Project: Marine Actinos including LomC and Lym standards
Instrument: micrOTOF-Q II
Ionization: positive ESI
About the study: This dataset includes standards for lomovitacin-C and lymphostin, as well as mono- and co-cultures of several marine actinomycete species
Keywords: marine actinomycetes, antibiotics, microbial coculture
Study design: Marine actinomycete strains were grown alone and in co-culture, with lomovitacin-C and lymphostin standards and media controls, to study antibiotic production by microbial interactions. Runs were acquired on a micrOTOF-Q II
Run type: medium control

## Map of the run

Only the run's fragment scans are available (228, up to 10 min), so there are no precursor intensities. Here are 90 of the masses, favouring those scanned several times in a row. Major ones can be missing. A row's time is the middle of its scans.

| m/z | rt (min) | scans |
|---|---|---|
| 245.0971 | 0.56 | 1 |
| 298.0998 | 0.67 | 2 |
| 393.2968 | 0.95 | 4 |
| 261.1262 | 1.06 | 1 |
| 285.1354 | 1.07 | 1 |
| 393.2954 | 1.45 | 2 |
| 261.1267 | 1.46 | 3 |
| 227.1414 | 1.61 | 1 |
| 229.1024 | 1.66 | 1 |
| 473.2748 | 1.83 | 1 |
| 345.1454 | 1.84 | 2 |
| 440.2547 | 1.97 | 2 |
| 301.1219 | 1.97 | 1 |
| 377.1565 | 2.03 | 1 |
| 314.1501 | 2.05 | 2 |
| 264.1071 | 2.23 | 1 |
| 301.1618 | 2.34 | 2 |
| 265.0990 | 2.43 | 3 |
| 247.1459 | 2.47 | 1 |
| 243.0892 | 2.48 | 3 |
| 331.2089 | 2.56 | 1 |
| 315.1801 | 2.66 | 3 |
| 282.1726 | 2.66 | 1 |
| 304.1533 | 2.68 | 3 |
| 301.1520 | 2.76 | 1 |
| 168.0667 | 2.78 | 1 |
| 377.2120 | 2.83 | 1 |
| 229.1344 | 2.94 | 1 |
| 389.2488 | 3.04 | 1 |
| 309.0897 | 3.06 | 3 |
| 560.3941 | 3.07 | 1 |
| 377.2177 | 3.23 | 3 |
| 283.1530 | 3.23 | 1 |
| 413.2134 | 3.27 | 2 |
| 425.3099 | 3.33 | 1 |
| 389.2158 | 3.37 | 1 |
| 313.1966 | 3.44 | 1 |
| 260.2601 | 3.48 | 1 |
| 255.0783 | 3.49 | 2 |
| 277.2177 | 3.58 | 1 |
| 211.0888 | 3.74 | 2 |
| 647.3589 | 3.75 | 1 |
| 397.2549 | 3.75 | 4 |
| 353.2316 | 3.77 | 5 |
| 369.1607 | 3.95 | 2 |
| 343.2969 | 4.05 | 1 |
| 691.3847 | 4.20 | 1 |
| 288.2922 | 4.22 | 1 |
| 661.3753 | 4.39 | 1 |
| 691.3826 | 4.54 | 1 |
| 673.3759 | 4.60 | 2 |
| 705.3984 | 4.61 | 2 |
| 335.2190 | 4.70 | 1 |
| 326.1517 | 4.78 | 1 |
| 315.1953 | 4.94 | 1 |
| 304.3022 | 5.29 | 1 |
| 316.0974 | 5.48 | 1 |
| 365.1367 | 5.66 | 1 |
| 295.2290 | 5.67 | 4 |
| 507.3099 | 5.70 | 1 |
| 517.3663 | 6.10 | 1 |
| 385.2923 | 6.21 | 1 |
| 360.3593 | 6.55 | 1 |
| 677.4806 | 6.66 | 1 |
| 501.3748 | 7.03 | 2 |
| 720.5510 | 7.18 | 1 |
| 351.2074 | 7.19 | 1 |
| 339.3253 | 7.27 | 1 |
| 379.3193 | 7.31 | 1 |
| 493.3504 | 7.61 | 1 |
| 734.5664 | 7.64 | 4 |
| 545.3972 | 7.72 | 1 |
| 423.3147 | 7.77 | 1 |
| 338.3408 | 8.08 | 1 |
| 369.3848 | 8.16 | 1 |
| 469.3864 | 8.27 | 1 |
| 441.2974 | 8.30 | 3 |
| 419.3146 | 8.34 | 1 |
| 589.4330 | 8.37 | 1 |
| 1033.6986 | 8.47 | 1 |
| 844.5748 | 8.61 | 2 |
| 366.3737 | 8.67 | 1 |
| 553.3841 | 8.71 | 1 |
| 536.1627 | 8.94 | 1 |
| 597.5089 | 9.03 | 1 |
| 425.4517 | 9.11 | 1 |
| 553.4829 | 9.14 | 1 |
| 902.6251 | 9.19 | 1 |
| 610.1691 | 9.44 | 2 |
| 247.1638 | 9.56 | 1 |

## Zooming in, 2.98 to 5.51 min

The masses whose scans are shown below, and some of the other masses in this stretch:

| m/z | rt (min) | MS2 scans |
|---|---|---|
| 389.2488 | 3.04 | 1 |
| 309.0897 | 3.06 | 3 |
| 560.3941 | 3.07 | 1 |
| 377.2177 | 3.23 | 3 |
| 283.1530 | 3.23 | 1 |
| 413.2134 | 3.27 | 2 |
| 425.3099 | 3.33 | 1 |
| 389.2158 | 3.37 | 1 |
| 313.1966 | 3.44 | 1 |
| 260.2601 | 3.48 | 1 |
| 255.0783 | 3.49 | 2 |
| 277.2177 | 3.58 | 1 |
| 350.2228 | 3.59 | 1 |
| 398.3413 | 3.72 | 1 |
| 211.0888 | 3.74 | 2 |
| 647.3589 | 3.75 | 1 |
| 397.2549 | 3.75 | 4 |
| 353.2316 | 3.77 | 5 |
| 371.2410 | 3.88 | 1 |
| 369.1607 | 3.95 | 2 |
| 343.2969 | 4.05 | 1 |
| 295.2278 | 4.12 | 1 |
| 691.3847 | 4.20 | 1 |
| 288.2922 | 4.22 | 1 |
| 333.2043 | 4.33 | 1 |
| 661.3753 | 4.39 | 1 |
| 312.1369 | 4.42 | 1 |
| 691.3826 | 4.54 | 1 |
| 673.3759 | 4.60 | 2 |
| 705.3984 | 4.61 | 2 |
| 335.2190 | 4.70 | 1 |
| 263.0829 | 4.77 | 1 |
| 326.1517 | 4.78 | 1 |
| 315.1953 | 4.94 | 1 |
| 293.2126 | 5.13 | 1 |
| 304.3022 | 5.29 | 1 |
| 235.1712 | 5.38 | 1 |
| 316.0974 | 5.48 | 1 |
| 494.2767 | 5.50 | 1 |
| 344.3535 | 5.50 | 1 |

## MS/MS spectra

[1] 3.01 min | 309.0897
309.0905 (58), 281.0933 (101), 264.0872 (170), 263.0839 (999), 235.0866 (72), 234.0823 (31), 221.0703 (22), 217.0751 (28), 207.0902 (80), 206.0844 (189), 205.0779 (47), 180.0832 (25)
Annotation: Likely Flazin, O=C(O)c1cc2c([nH]c3ccccc32)c(-c2ccc(CO)o2)n1 (C17H12N2O4, [M+H]+). Likely class: Harmala alkaloids.
Peak formulas, by exact mass:
  205.0779 C14H9N2+
  235.0866 C15H11N2O+
  263.0839 C16H11N2O2+
  281.0933 C16H13N2O3+
  309.0905 C17H13N2O4+ precursor
Candidates for C17H12N2O4 [M+H]+, with the chance of each:
  Flazin, O=C(O)c1cc2c([nH]c3ccccc32)c(-c2ccc(CO)o2)n1, p=81%
  something else, p=19%

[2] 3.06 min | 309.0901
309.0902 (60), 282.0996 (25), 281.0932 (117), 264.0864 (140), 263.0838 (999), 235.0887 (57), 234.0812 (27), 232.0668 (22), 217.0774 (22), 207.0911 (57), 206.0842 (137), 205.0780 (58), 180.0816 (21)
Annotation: Likely Flazin, O=C(O)c1cc2c([nH]c3ccccc32)c(-c2ccc(CO)o2)n1 (C17H12N2O4, [M+H]+). Likely class: Harmala alkaloids.
Peak formulas, by exact mass:
  205.0780 C14H9N2+
  207.0911 C14H11N2+
  235.0887 C15H11N2O+
  263.0838 C16H11N2O2+
  281.0932 C16H13N2O3+
  309.0902 C17H13N2O4+ precursor
Candidates for C17H12N2O4 [M+H]+, with the chance of each:
  Flazin, O=C(O)c1cc2c([nH]c3ccccc32)c(-c2ccc(CO)o2)n1, p=81%
  something else, p=19%

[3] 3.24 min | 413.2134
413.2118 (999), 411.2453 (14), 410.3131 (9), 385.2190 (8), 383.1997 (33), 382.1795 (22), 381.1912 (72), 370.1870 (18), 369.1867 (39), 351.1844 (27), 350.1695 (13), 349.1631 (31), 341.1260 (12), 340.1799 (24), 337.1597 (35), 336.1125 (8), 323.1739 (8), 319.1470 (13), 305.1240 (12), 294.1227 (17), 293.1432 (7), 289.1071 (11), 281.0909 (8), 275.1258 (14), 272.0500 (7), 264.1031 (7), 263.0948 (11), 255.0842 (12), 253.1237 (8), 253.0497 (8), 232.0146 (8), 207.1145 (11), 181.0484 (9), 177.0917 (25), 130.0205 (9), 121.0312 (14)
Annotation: Ion formula probably C15H30N6NaO6+.
Peak formulas, by exact mass:
  177.0917 C11H13O2+
  253.1237 C6H17N6O5+
  263.0948 C6H16N4NaO6+
  294.1227 C12H16N5O4+
  323.1739 C15H23N4O4+
  383.1997 C14H28N6NaO5+
  385.2190 C14H30N6NaO5+
  413.2118 C15H30N6NaO6+ precursor

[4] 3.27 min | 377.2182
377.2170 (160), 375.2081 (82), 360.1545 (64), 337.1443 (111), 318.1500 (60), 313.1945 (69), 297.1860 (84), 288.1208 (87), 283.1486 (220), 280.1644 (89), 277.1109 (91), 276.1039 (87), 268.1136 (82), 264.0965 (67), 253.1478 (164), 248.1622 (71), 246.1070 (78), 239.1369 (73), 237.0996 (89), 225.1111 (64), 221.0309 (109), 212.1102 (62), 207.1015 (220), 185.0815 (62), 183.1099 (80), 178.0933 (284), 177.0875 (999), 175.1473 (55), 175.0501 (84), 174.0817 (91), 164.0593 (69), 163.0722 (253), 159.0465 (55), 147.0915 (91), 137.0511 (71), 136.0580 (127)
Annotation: Likely COCN(CO)c1nc(N(COC)COC)nc(N(COC)COC)n1 (C14H28N6O6, [M+H]+).
Peak formulas, by exact mass:
  147.0915 C9H11N2+
  175.0501 C9H7N2O2+
  183.1099 C4H15N4O4+
  246.1070 C9H16N3O5+
  248.1622 C10H22N3O4+
  264.0965 C7H14N5O6+
  288.1208 C11H18N3O6+
  297.1860 C9H25N6O5+
  377.2170 C14H29N6O6+ precursor
Candidates for C14H28N6O6 [M+H]+, with the chance of each:
  COCN(CO)c1nc(N(COC)COC)nc(N(COC)COC)n1, p=85%
  something else, p=15%

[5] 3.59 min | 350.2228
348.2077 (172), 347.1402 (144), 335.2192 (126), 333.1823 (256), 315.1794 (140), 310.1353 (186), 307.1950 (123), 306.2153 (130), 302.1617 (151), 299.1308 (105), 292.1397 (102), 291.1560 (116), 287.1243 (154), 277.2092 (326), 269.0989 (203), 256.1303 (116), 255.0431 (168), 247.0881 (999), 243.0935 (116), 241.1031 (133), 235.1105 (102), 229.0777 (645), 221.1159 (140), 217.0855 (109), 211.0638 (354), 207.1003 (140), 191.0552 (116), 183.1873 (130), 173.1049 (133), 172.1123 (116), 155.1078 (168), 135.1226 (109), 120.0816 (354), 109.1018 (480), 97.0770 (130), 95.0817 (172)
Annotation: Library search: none. No formula scored well. Fragments with one fitting formula: 97.0770 C5H9N2+.

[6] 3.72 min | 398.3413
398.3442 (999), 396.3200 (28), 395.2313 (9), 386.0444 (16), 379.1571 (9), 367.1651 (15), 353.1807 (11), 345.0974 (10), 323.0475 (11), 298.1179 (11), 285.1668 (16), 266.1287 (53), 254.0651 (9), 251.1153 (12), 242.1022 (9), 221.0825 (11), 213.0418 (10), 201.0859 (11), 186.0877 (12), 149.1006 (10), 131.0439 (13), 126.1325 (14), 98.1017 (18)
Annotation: Ion formula probably C27H44NO+. A better scan would help confirm this.

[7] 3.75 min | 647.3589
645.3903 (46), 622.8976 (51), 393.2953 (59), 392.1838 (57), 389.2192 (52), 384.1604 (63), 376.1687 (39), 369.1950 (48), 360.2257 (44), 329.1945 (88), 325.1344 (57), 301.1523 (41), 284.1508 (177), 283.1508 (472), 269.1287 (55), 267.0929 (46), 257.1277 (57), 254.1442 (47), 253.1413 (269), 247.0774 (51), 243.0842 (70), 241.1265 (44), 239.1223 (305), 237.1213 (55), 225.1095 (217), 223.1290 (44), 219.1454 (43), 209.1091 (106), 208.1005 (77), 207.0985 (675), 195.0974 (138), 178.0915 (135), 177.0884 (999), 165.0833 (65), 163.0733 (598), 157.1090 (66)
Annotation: Ion formula probably C24H47N12O9+.
Peak formulas, by exact mass:
  157.1090 C6H13N4O+
  219.1454 C8H19N4O3+
Candidates for C24H46N12O9 [M+H]+, with the chance of each:
  COCN(COC)c1nc(NCOCNc2nc(N(COC)COC)nc(N(COC)COC)n2)nc(N(COC)COC)n1, p=33%
  something else, p=67%

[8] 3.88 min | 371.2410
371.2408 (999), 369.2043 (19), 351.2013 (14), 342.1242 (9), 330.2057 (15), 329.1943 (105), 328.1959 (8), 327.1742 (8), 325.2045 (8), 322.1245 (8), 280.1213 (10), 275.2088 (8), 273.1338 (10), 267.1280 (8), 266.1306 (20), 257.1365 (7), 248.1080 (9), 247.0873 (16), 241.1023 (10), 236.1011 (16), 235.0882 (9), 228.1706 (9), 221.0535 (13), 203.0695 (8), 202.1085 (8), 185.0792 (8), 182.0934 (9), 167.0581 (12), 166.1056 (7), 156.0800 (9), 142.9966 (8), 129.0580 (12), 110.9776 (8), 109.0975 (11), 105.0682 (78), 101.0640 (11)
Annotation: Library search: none. No formula scored well. Neutral losses: C3H6 to 329.1943. Fragments with one fitting formula: 142.9966 C5H3O5+.

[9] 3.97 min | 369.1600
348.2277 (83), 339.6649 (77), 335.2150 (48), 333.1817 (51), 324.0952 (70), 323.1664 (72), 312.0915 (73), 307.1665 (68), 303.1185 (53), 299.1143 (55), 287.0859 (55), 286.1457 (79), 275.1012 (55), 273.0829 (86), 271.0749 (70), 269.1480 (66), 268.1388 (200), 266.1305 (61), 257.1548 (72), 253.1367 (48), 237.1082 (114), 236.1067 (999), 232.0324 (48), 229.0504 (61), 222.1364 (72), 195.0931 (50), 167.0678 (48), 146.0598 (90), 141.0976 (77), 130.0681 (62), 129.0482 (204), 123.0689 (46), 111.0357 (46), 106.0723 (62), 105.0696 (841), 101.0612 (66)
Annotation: Likely O=C1c2ccccc2CN1Cc1cccc(CN2Cc3ccccc3C2=O)c1 (C24H20N2O2, [M+H]+).
Peak formulas, by exact mass:
  101.0612 C5H9O2+
  105.0696 C8H9+
  146.0598 C9H8NO+
  195.0931 C13H11N2+
  236.1067 C16H14NO+
  253.1367 C16H17N2O+
  271.0749 C19H11O2+
Candidates for C24H20N2O2 [M+H]+, with the chance of each:
  O=C1c2ccccc2CN1Cc1cccc(CN2Cc3ccccc3C2=O)c1, p=70%
  something else, p=30%

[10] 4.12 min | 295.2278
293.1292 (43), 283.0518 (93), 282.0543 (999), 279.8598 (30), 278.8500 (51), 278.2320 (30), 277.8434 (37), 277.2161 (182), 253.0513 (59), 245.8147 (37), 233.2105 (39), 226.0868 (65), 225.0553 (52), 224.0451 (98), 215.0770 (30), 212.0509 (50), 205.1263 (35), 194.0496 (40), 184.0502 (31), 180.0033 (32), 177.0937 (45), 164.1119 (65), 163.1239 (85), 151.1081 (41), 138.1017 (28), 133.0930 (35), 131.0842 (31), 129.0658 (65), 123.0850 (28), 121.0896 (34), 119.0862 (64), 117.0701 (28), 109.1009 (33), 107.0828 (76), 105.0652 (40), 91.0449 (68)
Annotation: Ion formula probably C18H31O3+. Some main peaks are unassigned, so the spectrum may be mixed.

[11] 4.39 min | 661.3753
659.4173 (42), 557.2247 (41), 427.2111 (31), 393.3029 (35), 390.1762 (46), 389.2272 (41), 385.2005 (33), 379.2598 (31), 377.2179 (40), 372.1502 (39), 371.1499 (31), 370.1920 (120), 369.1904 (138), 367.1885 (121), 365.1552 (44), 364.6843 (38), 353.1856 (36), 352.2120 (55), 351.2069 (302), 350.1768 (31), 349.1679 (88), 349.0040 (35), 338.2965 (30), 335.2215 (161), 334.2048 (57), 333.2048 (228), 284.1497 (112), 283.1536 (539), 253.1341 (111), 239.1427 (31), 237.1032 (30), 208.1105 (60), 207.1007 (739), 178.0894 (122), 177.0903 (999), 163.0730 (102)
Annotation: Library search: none. Formula candidates: C33H58O11P+ 0.27.

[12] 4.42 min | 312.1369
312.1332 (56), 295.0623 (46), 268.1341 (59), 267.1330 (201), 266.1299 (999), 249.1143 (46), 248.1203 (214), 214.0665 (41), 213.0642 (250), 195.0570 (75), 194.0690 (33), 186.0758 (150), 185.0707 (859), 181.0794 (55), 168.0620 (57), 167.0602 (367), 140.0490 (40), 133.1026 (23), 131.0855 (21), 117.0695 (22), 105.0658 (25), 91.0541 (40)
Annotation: [M+H]+ of C17H17N3O3; best candidate, uncertain: CC(C)C(NC(=O)c1cc2c(cn1)[nH]c1ccccc12)C(=O)O.
Peak formulas, by exact mass:
  167.0602 C11H7N2+
  185.0707 C11H9N2O+
  195.0570 C12H7N2O+
  213.0642 C12H9N2O2+
  248.1203 C16H14N3+
  266.1299 C16H16N3O+
  312.1332 C17H18N3O3+ precursor
Candidates for C17H17N3O3 [M+H]+, with the chance of each:
  CC(C)C(NC(=O)c1cc2c(cn1)[nH]c1ccccc12)C(=O)O, p=57%
  CC(C)C(NC(=O)c1nccc2c1[nH]c1ccccc12)C(=O)O (in silico), p=5%
  something else, p=38%

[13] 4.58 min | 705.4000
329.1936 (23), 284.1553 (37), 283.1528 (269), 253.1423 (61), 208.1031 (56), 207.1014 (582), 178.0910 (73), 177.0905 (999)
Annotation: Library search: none. Formula candidates: C35H62O12P+ 0.11.

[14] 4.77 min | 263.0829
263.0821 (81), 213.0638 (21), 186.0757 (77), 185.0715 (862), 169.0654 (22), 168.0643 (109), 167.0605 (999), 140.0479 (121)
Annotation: [M+H]+ of C16H10N2O2; best candidate, uncertain: furan-2-yl(9H-pyrido[3,4-b]indol-1-yl)methanone, O=C(c1ccco1)c1nccc2c1[nH]c1ccccc12.
Peak formulas, by exact mass:
  140.0479 C10H6N+
  167.0605 C11H7N2+
  263.0821 C16H11N2O2+ precursor
Candidates for C16H10N2O2 [M+H]+, with the chance of each:
  furan-2-yl(9H-pyrido[3,4-b]indol-1-yl)methanone, O=C(c1ccco1)c1nccc2c1[nH]c1ccccc12, p=66%
  furan-2-yl(pyrrolo[1,2-a]quinoxalin-4-yl)methanone, O=C(c1ccco1)c1nc2ccccc2n2cccc12, p=3%
  something else, p=31%

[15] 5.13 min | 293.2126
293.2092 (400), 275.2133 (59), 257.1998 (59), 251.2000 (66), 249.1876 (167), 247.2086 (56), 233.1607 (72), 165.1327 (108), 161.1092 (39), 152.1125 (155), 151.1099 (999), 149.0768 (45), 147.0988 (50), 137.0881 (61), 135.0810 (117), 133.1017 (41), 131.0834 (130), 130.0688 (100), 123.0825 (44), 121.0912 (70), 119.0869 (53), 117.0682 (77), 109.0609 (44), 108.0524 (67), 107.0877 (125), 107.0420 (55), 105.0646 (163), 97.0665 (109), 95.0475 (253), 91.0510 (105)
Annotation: Ion formula probably C18H29O3+. Some main peaks are unassigned, so the spectrum may be mixed.

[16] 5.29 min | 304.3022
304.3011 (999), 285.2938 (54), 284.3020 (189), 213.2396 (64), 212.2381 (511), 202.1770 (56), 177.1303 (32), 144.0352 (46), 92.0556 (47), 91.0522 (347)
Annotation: Composition C21H38N+; not identified further. A better scan would help confirm this.

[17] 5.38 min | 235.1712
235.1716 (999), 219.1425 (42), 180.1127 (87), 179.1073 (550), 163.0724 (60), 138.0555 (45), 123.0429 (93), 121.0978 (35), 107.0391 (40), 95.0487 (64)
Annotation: Likely 3,5-Ditert-butyl-4-hydroxybenzaldehyde, CC(C)(C)c1cc(C=O)cc(C(C)(C)C)c1O (C15H22O2, [M+H]+).
Peak formulas, by exact mass:
  95.0487 C6H7O+
  123.0429 C7H7O2+
  179.1073 C11H15O2+
  235.1716 C15H23O2+ precursor
Candidates for C15H22O2 [M+H]+, with the chance of each:
  3,5-Ditert-butyl-4-hydroxybenzaldehyde, CC(C)(C)c1cc(C=O)cc(C(C)(C)C)c1O, p=89%
  3,5-Di-tert-butylsalicylaldehyde, CC(C)(C)c1cc(C=O)c(O)c(C(C)(C)C)c1, p=5%
  something else, p=6%

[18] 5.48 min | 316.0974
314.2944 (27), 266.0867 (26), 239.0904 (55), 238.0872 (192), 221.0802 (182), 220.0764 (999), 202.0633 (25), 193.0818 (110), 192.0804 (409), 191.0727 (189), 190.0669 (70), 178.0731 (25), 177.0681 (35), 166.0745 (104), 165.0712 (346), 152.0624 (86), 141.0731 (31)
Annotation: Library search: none. Formula candidates: C12H18N3O5S+ 0.16.

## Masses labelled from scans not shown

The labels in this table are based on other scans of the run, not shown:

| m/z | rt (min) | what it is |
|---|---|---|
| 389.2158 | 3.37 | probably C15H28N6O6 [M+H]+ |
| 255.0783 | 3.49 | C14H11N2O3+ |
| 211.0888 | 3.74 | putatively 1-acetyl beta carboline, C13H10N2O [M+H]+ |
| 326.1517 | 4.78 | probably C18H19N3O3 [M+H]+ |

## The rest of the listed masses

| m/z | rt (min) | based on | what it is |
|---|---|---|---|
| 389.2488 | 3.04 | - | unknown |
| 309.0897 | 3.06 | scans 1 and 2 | likely Flazin, C17H12N2O4 [M+H]+ |
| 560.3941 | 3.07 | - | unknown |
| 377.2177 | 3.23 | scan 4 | likely COCN(CO)c1nc(N(COC)COC)nc(N(COC)COC)n1, C14H28N6O6 [M+H]+, usually a lab contaminant |
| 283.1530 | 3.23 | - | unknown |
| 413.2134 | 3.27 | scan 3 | tentatively C15H30N6NaO6+ |
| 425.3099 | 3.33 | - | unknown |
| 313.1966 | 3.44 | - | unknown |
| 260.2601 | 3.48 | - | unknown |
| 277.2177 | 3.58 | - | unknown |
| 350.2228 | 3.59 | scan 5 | unknown |
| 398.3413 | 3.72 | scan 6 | tentatively C27H44NO+ |
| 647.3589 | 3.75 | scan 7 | tentatively C24H47N12O9+ |
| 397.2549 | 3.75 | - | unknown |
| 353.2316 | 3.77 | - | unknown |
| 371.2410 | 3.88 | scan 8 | unknown |
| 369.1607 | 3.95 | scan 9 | likely O=C1c2ccccc2CN1Cc1cccc(CN2Cc3ccccc3C2=O)c1, C24H20N2O2 [M+H]+ |
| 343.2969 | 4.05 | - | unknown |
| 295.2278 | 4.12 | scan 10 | tentatively C18H31O3+ (the spectrum may be mixed) |
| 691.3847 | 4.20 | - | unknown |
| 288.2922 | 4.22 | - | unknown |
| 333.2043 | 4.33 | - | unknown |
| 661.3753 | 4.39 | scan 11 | unknown |
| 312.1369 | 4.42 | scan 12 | tentatively CC(C)C(NC(=O)c1cc2c(cn1)[nH]c1ccccc12)C(=O)O, C17H17N3O3 [M+H]+ |
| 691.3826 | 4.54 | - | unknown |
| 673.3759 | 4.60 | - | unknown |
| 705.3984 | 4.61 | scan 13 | unknown |
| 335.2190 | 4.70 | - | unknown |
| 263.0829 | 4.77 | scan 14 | tentatively furan-2-yl(9H-pyrido[3,4-b]indol-1-yl)methanone, C16H10N2O2 [M+H]+ |
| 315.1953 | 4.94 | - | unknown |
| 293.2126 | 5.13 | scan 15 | tentatively C18H29O3+ (the spectrum may be mixed) |
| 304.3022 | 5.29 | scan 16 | probably C21H38N+ |
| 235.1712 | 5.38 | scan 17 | likely 3,5-Ditert-butyl-4-hydroxybenzaldehyde, C15H22O2 [M+H]+, usually a lab contaminant |
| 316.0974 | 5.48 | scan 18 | unknown |
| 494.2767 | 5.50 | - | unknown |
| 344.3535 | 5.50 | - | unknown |